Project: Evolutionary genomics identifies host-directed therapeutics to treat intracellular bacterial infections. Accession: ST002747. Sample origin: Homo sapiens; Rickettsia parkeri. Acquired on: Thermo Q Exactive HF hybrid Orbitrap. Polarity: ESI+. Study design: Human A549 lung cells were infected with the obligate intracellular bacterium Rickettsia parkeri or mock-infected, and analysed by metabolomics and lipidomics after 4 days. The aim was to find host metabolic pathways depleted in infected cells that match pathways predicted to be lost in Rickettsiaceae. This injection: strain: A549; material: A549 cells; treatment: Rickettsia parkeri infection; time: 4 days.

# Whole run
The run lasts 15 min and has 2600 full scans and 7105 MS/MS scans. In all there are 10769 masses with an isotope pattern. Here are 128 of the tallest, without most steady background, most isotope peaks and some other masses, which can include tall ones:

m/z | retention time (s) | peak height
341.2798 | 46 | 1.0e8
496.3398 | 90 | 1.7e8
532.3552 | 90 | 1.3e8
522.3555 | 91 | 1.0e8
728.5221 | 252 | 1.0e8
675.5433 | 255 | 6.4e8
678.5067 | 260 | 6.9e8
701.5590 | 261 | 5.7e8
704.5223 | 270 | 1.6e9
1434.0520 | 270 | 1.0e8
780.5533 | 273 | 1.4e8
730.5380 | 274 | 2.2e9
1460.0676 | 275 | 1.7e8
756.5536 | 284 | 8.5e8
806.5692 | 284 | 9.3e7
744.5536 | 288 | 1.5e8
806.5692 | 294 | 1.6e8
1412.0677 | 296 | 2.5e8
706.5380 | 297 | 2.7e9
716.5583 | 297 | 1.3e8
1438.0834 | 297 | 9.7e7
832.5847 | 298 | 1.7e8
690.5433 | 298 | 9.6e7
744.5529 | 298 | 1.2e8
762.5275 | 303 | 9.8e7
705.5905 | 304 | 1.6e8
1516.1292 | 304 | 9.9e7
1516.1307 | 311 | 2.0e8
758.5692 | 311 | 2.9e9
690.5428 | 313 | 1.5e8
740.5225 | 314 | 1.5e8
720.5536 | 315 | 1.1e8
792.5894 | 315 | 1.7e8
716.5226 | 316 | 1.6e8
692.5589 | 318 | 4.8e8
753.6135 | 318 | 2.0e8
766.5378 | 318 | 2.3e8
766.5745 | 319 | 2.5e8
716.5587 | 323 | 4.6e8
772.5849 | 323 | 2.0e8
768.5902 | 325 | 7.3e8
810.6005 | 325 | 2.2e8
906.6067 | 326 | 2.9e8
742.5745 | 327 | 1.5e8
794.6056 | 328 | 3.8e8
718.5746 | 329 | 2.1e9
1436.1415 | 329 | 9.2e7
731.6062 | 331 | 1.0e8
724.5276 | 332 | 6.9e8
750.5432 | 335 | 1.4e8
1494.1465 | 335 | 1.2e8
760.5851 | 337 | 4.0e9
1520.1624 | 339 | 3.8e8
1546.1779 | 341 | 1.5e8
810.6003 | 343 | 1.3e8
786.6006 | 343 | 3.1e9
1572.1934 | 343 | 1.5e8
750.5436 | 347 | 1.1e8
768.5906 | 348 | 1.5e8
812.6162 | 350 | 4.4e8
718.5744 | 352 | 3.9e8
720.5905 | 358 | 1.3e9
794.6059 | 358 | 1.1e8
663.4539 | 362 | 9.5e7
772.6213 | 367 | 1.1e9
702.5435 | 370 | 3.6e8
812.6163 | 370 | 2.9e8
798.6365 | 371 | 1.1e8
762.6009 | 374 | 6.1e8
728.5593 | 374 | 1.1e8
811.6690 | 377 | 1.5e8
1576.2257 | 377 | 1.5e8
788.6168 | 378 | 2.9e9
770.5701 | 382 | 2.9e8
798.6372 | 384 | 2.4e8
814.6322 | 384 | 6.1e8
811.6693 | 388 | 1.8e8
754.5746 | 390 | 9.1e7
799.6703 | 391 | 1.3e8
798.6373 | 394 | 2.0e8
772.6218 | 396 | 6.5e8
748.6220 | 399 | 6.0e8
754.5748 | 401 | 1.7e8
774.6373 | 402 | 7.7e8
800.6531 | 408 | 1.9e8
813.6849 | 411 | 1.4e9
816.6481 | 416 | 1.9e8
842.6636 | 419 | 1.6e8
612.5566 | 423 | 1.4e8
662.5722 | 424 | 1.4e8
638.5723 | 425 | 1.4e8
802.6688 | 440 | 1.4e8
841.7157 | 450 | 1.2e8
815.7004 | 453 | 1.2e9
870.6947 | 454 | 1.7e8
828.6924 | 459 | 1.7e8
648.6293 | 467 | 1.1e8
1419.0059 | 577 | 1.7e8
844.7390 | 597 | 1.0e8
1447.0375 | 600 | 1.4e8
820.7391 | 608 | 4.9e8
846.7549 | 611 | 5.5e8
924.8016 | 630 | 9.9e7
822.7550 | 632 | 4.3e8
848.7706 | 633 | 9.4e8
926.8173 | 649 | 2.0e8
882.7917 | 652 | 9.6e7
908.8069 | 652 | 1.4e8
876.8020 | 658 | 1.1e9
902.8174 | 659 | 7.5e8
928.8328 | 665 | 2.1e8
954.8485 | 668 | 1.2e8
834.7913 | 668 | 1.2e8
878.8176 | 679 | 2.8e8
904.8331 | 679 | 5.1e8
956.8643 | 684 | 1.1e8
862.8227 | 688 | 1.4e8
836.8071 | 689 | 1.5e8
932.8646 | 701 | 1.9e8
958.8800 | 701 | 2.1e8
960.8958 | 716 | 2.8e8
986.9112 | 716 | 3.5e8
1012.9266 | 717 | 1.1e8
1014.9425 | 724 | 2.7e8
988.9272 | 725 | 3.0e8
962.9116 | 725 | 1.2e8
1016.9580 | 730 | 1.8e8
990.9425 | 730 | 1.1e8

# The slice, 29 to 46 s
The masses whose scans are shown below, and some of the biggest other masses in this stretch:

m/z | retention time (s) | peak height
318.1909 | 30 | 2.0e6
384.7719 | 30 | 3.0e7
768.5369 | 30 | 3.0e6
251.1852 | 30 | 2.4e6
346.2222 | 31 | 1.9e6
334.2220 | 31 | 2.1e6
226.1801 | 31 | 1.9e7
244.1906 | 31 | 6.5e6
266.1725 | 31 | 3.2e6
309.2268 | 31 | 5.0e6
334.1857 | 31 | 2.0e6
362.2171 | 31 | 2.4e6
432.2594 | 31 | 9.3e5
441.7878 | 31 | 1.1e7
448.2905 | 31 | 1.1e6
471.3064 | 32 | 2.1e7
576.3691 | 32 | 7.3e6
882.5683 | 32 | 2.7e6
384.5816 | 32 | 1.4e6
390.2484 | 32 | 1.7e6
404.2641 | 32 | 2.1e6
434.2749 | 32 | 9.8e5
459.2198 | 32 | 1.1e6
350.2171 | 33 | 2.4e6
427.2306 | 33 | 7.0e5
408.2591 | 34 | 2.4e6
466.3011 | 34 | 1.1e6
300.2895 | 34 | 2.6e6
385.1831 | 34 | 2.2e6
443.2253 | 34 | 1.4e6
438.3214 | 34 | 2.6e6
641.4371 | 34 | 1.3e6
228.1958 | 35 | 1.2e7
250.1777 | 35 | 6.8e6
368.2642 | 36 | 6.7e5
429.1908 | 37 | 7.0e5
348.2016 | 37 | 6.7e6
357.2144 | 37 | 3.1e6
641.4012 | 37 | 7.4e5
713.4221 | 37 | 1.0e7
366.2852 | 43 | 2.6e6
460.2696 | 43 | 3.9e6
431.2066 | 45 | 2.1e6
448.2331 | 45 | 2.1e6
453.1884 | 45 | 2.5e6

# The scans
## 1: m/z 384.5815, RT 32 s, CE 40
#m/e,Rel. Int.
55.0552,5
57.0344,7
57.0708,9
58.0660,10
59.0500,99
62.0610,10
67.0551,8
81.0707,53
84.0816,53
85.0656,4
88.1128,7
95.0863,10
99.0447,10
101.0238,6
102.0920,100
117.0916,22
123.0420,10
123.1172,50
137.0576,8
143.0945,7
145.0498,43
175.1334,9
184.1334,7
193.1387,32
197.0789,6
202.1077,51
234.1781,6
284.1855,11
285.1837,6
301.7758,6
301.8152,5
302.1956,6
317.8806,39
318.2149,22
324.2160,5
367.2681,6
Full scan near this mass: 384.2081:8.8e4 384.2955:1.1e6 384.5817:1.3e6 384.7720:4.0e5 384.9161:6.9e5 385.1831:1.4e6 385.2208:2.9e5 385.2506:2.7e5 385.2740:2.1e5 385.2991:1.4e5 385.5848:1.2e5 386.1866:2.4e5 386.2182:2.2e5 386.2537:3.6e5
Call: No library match. No confident formula. Low-mass fragments fit 123.1172 C9H15+, 117.0916 C6H13O2+, 102.0920 C5H12NO+, 101.0238 C4H5O3+, 99.0447 C5H7O2+, 95.0863 C7H11+, 88.1128 C5H14N+, 84.0816 C5H10N+, 81.0707 C6H9+, 67.0551 C5H7+, 57.0708 C4H9+. The spectrum may be mixed.

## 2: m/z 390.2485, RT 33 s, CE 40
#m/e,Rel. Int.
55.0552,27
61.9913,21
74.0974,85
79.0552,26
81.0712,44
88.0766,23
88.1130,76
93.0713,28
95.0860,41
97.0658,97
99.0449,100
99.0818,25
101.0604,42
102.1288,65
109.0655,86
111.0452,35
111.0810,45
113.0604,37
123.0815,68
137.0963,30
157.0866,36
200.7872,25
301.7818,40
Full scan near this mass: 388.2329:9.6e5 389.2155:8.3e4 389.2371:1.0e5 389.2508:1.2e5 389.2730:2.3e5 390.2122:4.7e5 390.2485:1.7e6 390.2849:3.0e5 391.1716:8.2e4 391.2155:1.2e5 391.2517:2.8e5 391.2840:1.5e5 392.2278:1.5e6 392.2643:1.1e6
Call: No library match. Ranked ion formulas (unconfirmed): C19H36NO7+, score 0.84. Assuming C19H36NO7+: fragment formulas: 157.0866 C8H13O3+, 137.0963 C9H13O+, 123.0815 C8H11O+, 113.0604 C6H9O2+, 111.0810 C7H11O+, 111.0452 C6H7O2+, 109.0655 C7H9O+, 102.1288 C6H16N+, 101.0604 C5H9O2+, 99.0818 C6H11O+, 99.0449 C5H7O2+, 97.0658 C6H9O+, 95.0860 C7H11+, 93.0713 C7H9+, 88.1130 C5H14N+, 88.0766 C4H10NO+, 81.0712 C6H9+, 79.0552 C6H7+, 74.0974 C4H12N+, 55.0552 C4H7+.

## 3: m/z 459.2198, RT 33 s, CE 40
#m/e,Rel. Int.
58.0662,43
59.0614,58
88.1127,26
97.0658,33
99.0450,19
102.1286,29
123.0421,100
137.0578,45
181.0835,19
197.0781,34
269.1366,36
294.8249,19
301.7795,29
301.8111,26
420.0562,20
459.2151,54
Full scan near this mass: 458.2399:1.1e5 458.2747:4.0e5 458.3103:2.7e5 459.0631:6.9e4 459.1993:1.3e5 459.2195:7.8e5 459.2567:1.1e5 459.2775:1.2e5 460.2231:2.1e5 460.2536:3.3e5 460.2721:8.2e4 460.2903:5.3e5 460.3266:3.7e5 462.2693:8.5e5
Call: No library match. No confident formula. Low-mass fragments fit 102.1286 C6H16N+, 99.0450 C5H7O2+, 97.0658 C6H9O+, 88.1127 C5H14N+.

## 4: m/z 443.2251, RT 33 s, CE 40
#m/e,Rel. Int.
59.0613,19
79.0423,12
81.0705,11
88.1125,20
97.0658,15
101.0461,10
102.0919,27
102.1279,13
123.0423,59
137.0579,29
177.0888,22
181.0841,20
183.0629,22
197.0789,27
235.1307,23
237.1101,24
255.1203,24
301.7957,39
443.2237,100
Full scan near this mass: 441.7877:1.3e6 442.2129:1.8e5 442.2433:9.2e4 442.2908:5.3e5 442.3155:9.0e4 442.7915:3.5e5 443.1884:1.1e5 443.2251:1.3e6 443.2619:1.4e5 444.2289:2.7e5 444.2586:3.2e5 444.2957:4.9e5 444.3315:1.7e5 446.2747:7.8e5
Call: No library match. No confident formula. Low-mass fragments fit 102.1279 C6H16N+, 102.0919 C5H12NO+, 97.0658 C6H9O+, 88.1125 C5H14N+, 81.0705 C6H9+.

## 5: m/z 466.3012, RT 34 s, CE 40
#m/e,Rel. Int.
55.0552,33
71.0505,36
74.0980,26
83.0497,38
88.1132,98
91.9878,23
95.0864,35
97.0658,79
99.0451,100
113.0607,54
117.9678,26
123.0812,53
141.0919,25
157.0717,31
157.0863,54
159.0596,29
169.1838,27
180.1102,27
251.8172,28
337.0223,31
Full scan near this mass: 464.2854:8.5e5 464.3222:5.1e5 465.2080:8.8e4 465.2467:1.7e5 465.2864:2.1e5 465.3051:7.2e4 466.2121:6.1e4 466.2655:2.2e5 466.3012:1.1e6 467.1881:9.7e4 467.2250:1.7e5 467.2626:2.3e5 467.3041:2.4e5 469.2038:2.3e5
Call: Tentative composition C22H44NO9+. This ion alone may not settle the call.
Annotated peaks:
  55.0552 = C4H7+
  71.0505 = C4H7O+
  83.0497 = C5H7O+
  88.1132 = C5H14N+
  95.0864 = C7H11+
  97.0658 = C6H9O+
  99.0451 = C5H7O2+
  113.0607 = C6H9O2+
  123.0812 = C8H11O+
  141.0919 = C8H13O2+
  157.0863 = C8H13O3+

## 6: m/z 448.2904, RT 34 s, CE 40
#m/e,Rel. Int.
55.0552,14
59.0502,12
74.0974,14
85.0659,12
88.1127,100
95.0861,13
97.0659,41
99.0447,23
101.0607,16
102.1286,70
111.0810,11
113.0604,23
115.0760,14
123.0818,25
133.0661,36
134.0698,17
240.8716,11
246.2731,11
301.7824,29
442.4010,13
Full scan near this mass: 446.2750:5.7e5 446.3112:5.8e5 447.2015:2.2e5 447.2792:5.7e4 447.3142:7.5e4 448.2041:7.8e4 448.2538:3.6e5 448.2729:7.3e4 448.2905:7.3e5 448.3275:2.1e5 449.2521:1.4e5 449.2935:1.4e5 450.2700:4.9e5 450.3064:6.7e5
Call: Ion formula C22H42NO8+; adduct and structure open. This scan alone may not settle the call.
Annotated peaks:
  55.0552 = C4H7+
  59.0502 = C3H7O+
  85.0659 = C5H9O+
  95.0861 = C7H11+
  97.0659 = C6H9O+
  99.0447 = C5H7O2+
  101.0607 = C5H9O2+
  111.0810 = C7H11O+
  113.0604 = C6H9O2+
  115.0760 = C6H11O2+
  123.0818 = C8H11O+
  133.0661 = C9H9O+

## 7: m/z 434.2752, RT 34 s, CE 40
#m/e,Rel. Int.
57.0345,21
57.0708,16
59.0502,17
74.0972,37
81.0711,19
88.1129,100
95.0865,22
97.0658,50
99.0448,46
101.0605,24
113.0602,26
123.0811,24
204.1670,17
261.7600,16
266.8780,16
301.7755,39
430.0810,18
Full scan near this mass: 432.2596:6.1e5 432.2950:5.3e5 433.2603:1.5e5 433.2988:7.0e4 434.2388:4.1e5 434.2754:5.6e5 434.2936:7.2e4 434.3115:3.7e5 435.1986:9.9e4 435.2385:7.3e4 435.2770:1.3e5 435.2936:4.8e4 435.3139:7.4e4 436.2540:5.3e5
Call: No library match. Ranked ion formulas (unconfirmed): C21H40NO8+, score 0.84. Assuming C21H40NO8+: fragments: 123.0811 C8H11O+, 113.0602 C6H9O2+, 101.0605 C5H9O2+, 99.0448 C5H7O2+, 97.0658 C6H9O+, 95.0865 C7H11+, 88.1129 C5H14N+, 81.0711 C6H9+, 74.0972 C4H12N+, 59.0502 C3H7O+, 57.0708 C4H9+, 57.0345 C3H5O+. The spectrum may be mixed.

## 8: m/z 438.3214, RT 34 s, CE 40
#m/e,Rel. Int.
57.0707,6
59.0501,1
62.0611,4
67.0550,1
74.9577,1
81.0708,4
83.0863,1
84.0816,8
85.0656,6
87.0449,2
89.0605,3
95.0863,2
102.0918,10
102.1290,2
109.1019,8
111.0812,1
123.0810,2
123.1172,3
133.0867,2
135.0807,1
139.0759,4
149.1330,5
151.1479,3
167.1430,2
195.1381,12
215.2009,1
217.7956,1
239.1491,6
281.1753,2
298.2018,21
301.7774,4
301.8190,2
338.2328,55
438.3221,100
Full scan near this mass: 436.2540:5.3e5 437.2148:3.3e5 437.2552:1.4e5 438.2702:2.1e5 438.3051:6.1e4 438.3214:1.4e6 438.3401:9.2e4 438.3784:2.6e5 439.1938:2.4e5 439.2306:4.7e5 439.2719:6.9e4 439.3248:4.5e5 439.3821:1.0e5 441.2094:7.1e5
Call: Tentative composition C25H44NO5+.

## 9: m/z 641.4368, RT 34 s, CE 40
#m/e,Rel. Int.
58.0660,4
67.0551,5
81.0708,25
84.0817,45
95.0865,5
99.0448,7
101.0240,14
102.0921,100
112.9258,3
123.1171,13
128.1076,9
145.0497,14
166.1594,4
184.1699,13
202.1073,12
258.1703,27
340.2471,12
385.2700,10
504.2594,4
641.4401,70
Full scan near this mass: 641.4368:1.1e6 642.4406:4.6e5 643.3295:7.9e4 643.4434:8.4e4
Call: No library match. No confident formula. Low-mass fragments fit 128.1076 C7H14NO+, 123.1171 C9H15+, 102.0921 C5H12NO+, 101.0240 C4H5O3+, 99.0448 C5H7O2+, 95.0865 C7H11+, 84.0817 C5H10N+, 81.0708 C6H9+, 67.0551 C5H7+.

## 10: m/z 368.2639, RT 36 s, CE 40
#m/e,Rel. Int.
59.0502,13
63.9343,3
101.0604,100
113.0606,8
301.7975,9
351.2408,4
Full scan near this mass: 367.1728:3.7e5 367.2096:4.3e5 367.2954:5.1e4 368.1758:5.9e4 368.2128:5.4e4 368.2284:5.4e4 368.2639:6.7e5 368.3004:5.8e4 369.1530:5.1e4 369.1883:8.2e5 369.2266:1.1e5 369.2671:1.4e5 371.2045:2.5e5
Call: Tentative composition C17H38NO7+.
Annotated peaks:
  59.0502 = C3H7O+
  101.0604 = C5H9O2+
  113.0606 = C6H9O2+
  351.2408 = C17H35O7+ (NH3 lost)

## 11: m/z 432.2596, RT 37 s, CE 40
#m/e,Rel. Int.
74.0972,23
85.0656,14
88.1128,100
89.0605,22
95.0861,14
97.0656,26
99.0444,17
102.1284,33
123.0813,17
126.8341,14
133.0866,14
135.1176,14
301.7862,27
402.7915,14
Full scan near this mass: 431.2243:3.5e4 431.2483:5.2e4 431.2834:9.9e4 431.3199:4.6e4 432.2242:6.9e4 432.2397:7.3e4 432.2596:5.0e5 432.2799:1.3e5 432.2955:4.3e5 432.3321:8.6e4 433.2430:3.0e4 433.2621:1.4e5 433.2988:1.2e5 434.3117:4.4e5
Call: Tentative composition C21H38NO8+. This spectrum alone may not be enough to confirm it. The spectrum may be mixed.
Annotated peaks:
  85.0656 = C5H9O+
  89.0605 = C4H9O2+
  95.0861 = C7H11+
  97.0656 = C6H9O+
  99.0444 = C5H7O2+
  123.0813 = C8H11O+
  133.0866 = C6H13O3+
  135.1176 = C10H15+

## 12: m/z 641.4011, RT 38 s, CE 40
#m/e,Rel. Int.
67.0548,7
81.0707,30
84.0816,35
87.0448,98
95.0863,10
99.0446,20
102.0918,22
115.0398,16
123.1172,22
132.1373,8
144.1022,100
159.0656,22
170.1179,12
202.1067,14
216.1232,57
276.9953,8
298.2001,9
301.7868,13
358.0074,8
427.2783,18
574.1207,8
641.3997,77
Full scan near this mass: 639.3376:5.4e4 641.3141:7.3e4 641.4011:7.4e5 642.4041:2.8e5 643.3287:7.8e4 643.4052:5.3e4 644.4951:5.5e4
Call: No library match. No confident formula. Low-mass fragments fit 123.1172 C9H15+, 115.0398 C5H7O3+, 102.0918 C5H12NO+, 99.0446 C5H7O2+, 95.0863 C7H11+, 87.0448 C4H7O2+, 84.0816 C5H10N+, 81.0707 C6H9+, 67.0548 C5H7+.

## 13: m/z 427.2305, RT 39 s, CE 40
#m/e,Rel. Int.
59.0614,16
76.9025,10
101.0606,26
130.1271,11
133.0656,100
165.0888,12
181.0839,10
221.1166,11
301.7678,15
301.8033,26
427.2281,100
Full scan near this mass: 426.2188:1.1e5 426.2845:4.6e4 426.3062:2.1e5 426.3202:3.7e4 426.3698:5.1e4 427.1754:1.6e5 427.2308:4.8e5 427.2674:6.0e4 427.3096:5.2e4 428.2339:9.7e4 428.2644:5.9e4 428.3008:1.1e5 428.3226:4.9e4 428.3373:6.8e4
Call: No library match. Ranked ion formulas (unconfirmed): C20H36NaO8+, score 0.14. Low-mass fragments fit 101.0606 C5H9O2+.

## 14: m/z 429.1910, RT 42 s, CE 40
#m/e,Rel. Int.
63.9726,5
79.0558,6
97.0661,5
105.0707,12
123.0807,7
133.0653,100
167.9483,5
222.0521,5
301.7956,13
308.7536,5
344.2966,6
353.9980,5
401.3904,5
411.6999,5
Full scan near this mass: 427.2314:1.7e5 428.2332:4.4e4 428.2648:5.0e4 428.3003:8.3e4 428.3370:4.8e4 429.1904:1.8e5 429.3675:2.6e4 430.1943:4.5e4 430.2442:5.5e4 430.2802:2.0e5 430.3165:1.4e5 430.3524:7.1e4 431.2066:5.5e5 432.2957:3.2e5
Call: Tentative composition C24H29O7+. This scan alone may not settle the call.
Annotated peaks:
  97.0661 = C6H9O+
  105.0707 = C8H9+
  123.0807 = C8H11O+
  133.0653 = C9H9O+

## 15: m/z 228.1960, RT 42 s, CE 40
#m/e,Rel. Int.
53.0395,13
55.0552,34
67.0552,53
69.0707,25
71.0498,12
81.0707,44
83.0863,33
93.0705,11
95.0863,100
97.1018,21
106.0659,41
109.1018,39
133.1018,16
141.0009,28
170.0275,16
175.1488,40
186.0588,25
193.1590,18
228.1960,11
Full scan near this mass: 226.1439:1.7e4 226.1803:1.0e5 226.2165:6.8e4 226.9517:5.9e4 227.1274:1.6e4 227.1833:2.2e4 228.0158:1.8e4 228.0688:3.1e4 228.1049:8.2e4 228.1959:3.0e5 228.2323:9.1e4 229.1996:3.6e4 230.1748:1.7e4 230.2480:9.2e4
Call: Ion C13H26NO2+, likely [M+H]+ of C13H25NO2; structure open.
Annotated peaks:
  53.0395 = C4H5+
  55.0552 = C4H7+
  67.0552 = C5H7+
  69.0707 = C5H9+
  71.0498 = C4H7O+
  81.0707 = C6H9+
  83.0863 = C6H11+
  93.0705 = C7H9+
  95.0863 = C7H11+
  97.1018 = C7H13+
  106.0659 = C7H8N+
  109.1018 = C8H13+
  133.1018 = C10H13+
  175.1488 = C13H19+ (2 H2O + NH3 lost)
  193.1590 = C13H21O+ (H2O + NH3 lost)
  228.1960 = C13H26NO2+ (precursor)

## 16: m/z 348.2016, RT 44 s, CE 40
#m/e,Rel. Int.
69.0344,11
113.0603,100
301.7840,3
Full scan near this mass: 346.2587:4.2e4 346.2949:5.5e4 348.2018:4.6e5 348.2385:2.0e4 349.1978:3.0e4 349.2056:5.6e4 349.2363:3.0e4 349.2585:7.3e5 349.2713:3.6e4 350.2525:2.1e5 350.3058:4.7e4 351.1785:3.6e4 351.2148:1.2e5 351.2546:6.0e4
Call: [M+NH4]+ of C16H26O7; a weak lead is Tetraethylene glycol dimethacrylate, C=C(C)C(=O)OCCOCCOCCOCCOC(=O)C(=C)C or something close to it.
Annotated peaks:
  69.0344 = C4H5O+
  113.0603 = C6H9O2+
Ranked candidates for C16H26O7 [M+NH4]+:
  Tetraethylene glycol dimethacrylate, C=C(C)C(=O)OCCOCCOCCOCCOC(=O)C(=C)C 0.33
  other 0.67

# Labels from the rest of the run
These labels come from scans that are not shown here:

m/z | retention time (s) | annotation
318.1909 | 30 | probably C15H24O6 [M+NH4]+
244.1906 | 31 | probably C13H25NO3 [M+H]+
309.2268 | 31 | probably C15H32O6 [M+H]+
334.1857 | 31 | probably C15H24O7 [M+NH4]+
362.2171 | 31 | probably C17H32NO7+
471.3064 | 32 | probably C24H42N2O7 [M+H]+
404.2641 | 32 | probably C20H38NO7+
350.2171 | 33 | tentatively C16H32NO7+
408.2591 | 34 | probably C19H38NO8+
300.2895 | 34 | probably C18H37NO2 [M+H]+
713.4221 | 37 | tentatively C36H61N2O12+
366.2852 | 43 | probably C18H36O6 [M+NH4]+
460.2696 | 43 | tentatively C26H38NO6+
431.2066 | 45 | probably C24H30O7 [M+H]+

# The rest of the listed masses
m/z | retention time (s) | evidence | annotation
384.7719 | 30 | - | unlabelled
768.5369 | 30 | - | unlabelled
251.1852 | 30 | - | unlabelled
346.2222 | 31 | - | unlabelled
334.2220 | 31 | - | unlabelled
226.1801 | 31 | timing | probably [M+H-H2O]+ of the molecule that gives 244.1906 (C13H25NO3)
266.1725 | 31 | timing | probably [M+Na]+ of the molecule that gives 244.1906 (C13H25NO3)
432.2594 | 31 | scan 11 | tentatively C21H38NO8+ (the spectrum may be mixed)
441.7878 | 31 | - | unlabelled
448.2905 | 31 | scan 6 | probably C22H42NO8+
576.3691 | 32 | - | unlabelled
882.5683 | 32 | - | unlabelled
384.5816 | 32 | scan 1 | unlabelled
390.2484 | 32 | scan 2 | unlabelled
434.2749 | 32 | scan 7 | unlabelled
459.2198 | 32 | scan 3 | unlabelled
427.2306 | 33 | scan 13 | unlabelled
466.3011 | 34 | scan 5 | tentatively C22H44NO9+
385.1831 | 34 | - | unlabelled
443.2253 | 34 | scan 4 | unlabelled
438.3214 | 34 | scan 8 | tentatively C25H44NO5+
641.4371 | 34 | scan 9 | unlabelled
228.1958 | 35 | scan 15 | probably C13H25NO2 [M+H]+
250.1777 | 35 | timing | probably [M+Na]+ of the molecule that gives 228.1958 (C13H25NO2)
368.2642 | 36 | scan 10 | tentatively C17H38NO7+
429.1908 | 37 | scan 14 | tentatively C24H29O7+
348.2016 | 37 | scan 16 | tentatively Tetraethylene glycol dimethacrylate or an isomer, C16H26O7 [M+NH4]+, usually a lab contaminant
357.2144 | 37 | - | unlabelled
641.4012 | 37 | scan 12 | unlabelled
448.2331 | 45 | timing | probably [M+NH4]+ of the molecule that gives 431.2066 (C24H30O7)
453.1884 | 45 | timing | probably [M+Na]+ of the molecule that gives 431.2066 (C24H30O7)

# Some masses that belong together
- At 31 s, 3 masses probably come from one molecule, C13H25NO3: 244.1906 [M+H]+, 266.1725 [M+Na]+ and 226.1801 [M+H-H2O]+.
- At 35 s, 2 masses probably come from one molecule, C13H25NO2: 228.1958 [M+H]+ and 250.1777 [M+Na]+.
- At 45 s, 3 masses probably come from one molecule, C24H30O7: 431.2066 [M+H]+, 453.1884 [M+Na]+ and 448.2331 [M+NH4]+.